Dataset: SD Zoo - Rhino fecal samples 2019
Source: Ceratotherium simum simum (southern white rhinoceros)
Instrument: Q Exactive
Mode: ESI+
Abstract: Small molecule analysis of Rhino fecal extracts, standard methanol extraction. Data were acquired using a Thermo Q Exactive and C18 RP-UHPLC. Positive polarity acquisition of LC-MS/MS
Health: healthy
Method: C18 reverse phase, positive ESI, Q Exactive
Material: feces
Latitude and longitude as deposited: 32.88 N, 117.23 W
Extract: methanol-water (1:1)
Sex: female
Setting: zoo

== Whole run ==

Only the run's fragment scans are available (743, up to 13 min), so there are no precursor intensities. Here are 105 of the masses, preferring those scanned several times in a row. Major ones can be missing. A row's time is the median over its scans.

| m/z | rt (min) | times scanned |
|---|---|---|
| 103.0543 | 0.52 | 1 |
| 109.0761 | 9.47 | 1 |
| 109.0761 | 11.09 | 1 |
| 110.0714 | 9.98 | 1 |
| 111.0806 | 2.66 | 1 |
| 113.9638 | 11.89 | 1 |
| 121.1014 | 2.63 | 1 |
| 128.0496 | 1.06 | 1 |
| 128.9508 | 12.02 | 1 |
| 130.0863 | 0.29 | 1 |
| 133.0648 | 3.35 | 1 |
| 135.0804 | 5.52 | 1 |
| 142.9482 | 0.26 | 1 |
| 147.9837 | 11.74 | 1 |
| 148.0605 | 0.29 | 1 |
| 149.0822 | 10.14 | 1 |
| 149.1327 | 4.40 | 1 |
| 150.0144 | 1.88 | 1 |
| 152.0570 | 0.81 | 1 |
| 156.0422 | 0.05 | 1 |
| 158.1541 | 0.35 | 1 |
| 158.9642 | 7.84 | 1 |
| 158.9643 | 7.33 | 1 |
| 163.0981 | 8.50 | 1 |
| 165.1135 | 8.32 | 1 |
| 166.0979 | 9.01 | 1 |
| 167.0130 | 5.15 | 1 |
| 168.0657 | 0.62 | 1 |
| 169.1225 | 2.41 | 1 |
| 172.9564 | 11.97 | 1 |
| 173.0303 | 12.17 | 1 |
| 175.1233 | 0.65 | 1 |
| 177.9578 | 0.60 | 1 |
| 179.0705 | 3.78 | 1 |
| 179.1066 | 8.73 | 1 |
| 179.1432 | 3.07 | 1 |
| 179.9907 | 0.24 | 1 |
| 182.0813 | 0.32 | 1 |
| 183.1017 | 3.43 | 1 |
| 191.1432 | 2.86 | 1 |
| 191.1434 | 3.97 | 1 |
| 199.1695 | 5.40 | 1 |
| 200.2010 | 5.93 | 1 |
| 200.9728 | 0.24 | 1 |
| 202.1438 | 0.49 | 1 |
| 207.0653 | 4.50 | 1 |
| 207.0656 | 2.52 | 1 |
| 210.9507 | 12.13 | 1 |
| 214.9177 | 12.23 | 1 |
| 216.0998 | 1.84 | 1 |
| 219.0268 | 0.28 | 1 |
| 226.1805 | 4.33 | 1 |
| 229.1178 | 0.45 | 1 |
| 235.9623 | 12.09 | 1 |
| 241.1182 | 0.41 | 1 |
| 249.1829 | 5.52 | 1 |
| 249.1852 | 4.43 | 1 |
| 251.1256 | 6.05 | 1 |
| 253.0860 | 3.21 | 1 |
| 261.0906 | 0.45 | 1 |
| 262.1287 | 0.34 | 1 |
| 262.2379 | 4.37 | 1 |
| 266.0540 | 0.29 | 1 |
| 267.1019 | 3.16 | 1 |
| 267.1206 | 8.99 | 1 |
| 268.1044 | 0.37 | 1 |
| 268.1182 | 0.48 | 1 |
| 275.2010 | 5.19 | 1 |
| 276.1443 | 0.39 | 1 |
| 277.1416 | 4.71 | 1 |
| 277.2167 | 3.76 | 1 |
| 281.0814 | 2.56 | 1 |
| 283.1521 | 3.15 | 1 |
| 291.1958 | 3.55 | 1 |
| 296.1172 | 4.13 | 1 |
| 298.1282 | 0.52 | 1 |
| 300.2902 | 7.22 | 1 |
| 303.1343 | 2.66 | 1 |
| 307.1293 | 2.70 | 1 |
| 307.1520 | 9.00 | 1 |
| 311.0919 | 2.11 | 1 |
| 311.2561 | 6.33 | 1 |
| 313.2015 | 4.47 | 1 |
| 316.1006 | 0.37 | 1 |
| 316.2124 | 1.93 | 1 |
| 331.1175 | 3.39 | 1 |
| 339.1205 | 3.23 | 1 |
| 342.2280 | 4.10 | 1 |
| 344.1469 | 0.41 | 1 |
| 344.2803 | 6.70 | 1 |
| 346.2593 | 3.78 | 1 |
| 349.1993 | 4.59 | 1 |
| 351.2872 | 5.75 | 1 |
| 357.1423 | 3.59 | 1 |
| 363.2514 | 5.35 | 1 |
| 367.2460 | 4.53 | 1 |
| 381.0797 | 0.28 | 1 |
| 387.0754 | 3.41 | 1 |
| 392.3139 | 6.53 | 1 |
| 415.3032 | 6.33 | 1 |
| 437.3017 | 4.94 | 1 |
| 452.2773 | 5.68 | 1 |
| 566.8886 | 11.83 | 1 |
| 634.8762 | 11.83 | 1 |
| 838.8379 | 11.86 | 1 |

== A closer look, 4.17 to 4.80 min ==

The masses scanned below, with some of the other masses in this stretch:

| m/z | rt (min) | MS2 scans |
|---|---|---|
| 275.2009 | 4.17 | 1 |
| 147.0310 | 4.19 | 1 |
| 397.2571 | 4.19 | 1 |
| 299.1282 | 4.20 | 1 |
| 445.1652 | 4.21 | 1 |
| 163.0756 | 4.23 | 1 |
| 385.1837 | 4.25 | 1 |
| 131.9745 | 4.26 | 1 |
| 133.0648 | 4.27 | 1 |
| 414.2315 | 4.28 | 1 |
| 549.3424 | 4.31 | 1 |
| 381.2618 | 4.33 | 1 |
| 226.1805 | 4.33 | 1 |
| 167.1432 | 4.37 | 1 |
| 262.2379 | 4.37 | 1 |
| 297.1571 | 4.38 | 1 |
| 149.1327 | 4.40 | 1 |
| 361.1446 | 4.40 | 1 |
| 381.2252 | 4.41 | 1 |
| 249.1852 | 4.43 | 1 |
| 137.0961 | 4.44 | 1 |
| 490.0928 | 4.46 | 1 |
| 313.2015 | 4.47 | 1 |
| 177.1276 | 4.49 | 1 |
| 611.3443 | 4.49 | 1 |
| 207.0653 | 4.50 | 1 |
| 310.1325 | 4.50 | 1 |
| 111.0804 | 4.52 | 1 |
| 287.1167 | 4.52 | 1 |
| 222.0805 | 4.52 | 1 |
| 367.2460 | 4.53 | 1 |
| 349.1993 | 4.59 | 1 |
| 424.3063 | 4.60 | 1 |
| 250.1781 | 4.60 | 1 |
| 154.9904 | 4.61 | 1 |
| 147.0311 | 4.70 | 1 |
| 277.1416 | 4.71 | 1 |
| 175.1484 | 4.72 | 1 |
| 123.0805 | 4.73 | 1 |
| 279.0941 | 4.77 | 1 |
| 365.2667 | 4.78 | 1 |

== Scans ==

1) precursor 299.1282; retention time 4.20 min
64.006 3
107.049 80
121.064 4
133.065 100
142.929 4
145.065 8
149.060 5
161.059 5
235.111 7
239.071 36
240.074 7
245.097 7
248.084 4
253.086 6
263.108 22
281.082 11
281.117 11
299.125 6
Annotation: Peaks explained: 281.117 C18H17O3+, 263.108 C18H15O2+, 133.065 C9H9O+, 107.049 C7H7O+. [M+H]+, C18H18O4, O=C1OCC(Cc2cccc(O)c2)C1Cc1cccc(O)c1, Enterolactone [level 2]. Compound class: Lignans, neolignans and related compounds / Furanoid lignans.

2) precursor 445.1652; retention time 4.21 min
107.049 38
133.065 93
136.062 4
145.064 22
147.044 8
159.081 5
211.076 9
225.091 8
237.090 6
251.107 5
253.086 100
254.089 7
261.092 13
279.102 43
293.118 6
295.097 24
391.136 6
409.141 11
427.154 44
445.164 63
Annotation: Peaks explained: 427.154 C27H23O5+, 279.102 C18H15O3+, 253.086 C16H13O3+, 133.065 C9H9O+. C27H25O6+; most likely C27H24O6 as [M+H]+. No structure assigned. Confidence 0.96.

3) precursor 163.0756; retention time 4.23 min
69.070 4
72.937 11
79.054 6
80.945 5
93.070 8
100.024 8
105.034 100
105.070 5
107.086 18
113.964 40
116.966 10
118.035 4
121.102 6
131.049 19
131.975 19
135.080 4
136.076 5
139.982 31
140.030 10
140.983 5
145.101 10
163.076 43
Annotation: Assigned product ions: 131.049 C9H7O+, 107.086 C8H11+, 105.034 C7H5O+, 93.070 C7H9+. Ion formula C10H11O2+; adduct and structure open. Confidence 0.94.
Chance of each structure: 3-hydroxypropyl benzoate, O=C(OCCCO)c1ccccc1 as [M+H-H2O]+, p=0.05; Benzoylacetone, CC(=O)CC(=O)c1ccccc1 as [M+H]+, p=0.05; Allyl benzoate, C=CCOC(=O)c1ccccc1 as [M+H]+, p=0.04; other, p=0.86

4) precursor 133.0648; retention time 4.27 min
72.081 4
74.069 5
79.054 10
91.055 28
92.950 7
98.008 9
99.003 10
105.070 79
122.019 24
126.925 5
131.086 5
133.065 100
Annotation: Peaks explained: 105.070 C8H9+, 91.055 C7H7+, 79.054 C6H7+. Ion formula C9H9O+; adduct and structure open. Confidence 1.00.

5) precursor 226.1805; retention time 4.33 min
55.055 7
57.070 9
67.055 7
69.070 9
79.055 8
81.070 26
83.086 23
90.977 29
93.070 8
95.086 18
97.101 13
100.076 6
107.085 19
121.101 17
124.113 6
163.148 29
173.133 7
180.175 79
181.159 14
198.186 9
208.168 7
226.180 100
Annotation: Peaks explained: 180.175 C12H22N+, 163.148 C12H19+, 107.085 C8H11+, 95.086 C7H11+, 83.086 C6H11+, 81.070 C6H9+. Ion formula C13H24NO2+; adduct and structure open. Confidence 1.00.

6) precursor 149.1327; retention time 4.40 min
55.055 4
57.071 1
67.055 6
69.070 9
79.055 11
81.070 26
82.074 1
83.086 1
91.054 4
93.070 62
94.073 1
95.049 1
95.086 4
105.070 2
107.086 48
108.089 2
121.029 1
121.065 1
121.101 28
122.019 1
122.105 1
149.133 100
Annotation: Assigned product ions: 107.086 C8H11+, 93.070 C7H9+. Ion formula C11H17+; adduct and structure open. Confidence 1.00.

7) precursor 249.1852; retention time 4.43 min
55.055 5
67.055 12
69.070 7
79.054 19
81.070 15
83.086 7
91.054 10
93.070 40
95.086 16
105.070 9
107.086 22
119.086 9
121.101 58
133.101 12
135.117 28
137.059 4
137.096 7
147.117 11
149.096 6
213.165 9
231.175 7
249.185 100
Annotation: Assigned ions: 135.117 C10H15+, 121.101 C9H13+, 107.086 C8H11+, 95.086 C7H11+, 93.070 C7H9+, 79.054 C6H7+. Ion formula C16H25O2+; adduct and structure open. Confidence 1.00.

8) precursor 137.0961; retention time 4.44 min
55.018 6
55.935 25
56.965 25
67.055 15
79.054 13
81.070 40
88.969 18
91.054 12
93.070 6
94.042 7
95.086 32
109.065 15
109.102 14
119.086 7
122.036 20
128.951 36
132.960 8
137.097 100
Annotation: Assigned product ions: 109.065 C7H9O+, 95.086 C7H11+, 81.070 C6H9+. Ion formula C9H13O+; adduct and structure open. Confidence 1.00.

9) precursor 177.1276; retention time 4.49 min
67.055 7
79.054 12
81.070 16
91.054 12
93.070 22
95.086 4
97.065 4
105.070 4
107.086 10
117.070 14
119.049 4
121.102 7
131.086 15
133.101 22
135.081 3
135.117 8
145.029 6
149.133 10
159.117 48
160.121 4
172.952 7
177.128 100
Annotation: Assigned product ions: 159.117 C12H15+, 133.101 C10H13+. Ion formula C12H17O+; adduct and structure open. Confidence 1.00.

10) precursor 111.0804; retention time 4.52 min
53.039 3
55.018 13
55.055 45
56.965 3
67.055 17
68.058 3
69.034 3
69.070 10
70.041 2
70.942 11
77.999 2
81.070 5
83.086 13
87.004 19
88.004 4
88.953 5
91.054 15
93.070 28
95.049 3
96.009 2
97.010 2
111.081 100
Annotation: Fragment formulas: 93.070 C7H9+, 67.055 C5H7+, 55.055 C4H7+, 55.018 C3H3O+. Ion formula C7H11O+; adduct and structure open. Confidence 0.98.

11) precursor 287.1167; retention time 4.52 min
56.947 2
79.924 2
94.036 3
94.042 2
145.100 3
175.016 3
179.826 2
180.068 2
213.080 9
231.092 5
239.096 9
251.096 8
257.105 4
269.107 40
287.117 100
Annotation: Reads as metal adduct ion. Confidence 0.66.

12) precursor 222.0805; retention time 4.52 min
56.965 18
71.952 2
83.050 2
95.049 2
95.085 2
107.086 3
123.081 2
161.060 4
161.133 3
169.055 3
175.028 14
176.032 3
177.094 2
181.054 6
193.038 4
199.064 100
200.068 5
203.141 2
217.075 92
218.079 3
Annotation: Probably not a sample metabolite as such: calcium adduct ion, CaC10H16NO2+. Confidence 0.53.

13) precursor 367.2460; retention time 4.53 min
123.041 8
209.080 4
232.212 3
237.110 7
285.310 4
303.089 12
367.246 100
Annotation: Fragments: 237.110 C11H18NaO4+, 123.041 C5H8NaO2+. Best ion formula, uncertain: C19H36NaO5+.

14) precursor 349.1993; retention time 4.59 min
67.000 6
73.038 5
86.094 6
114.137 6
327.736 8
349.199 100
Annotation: Best ion formula, uncertain: C18H30NaO5+. A better scan would help confirm this.

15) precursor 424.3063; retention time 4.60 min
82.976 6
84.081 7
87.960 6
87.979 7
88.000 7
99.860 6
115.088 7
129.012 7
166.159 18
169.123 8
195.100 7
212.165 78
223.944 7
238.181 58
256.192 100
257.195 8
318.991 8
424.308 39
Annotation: Peaks explained: 256.192 C14H26NO3+, 238.181 C14H24NO2+, 212.165 C12H22NO2+, 169.123 C10H17O2+, 166.159 C11H20N+, 84.081 C5H10N+. Best ion formula, uncertain: C24H42NO5+. Confidence 0.66.

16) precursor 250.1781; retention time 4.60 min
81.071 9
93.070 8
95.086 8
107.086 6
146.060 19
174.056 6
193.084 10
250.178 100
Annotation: Ion formula C13H25NNaO2+; adduct and structure open. This ion alone may not settle the call.

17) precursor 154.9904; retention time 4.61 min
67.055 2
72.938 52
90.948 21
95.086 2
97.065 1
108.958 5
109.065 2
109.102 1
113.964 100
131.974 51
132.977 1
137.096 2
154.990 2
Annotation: Reads as inorganic or metal-containing ion. Confidence 0.80.

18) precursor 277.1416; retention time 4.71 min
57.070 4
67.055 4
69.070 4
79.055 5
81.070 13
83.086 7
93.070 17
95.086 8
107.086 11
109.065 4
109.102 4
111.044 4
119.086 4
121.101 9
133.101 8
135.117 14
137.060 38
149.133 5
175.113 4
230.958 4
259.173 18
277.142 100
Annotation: C14H22NaO4+; most likely C14H22O4 as [M+Na]+. No structure assigned. This ion alone may not settle the call. Confidence 0.84.

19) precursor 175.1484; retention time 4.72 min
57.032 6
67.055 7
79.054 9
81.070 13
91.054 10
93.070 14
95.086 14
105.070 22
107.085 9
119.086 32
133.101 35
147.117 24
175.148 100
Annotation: Assigned product ions: 147.117 C11H15+, 133.101 C10H13+, 119.086 C9H11+. Ion formula C13H19+; adduct and structure open. Confidence 1.00.
Chance of each structure for C13H20O [M+H-H2O]+: 2,5,5-trimethyl-1,3,6,7-tetrahydronaphthalen-2-ol, CC1(O)CC=C2C(=CCCC2(C)C)C1, p=0.12; CC1=CC2=CC(O)CC(C)(C)C2CC1 (in silico), p=0.03; other, p=0.85

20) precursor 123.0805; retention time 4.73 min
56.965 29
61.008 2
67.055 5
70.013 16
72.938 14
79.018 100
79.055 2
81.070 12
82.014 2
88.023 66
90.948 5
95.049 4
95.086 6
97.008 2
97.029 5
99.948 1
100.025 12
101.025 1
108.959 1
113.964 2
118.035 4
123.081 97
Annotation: C8H11O+; most likely C8H10O as [M+H]+. No structure assigned.

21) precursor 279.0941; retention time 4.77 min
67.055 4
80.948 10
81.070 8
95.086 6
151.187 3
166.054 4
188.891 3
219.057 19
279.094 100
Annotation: Best ion formula, uncertain: C18H16OP+. A better scan would help confirm this.

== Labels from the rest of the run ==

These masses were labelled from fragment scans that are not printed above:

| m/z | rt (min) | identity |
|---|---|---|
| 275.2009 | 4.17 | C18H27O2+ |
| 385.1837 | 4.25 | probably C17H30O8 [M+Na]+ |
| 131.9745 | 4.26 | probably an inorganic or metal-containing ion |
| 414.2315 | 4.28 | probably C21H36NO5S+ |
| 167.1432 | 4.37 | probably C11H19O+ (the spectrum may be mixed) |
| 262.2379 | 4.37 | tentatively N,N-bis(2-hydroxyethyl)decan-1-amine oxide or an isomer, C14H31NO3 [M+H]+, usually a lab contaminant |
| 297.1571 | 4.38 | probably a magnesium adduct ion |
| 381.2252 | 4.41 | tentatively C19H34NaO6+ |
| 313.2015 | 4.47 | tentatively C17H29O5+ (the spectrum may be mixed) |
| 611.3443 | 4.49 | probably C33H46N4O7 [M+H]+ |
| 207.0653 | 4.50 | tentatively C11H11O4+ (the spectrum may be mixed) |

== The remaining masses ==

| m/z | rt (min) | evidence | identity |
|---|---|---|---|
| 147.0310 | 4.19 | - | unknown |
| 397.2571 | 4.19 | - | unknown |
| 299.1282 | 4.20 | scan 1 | putatively Enterolactone, C18H18O4 [M+H]+ |
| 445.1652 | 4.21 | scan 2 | probably C27H24O6 [M+H]+ |
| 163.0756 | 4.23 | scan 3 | C10H11O2+ |
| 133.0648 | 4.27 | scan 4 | C9H9O+ |
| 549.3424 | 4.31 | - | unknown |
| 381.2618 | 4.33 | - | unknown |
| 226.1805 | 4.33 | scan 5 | C13H24NO2+ |
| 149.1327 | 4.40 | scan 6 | C11H17+ |
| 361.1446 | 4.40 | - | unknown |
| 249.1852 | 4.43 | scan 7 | C16H25O2+ |
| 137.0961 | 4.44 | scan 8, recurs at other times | C9H13O+ (perhaps background, or a peak's tail) |
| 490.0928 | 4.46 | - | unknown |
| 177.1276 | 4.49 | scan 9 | C12H17O+ |
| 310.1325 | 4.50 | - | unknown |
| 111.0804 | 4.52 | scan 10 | C7H11O+ |
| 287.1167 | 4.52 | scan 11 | probably a metal adduct ion |
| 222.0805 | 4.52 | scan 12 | probably a calcium adduct ion |
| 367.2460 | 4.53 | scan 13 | tentatively C19H36NaO5+ |
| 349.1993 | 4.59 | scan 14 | tentatively C18H30NaO5+ |
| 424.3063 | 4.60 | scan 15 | tentatively C24H42NO5+ |
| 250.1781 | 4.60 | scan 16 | probably C13H25NNaO2+ |
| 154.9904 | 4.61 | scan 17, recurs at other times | probably an inorganic or metal-containing ion (perhaps background, or a peak's tail) |
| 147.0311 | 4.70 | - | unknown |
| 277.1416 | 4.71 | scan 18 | probably C14H22O4 [M+Na]+ |
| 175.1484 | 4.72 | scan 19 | C13H19+ |
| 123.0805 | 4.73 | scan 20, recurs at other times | probably C8H10O [M+H]+ (perhaps background, or a peak's tail) |
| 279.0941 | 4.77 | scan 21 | tentatively C18H16OP+ |
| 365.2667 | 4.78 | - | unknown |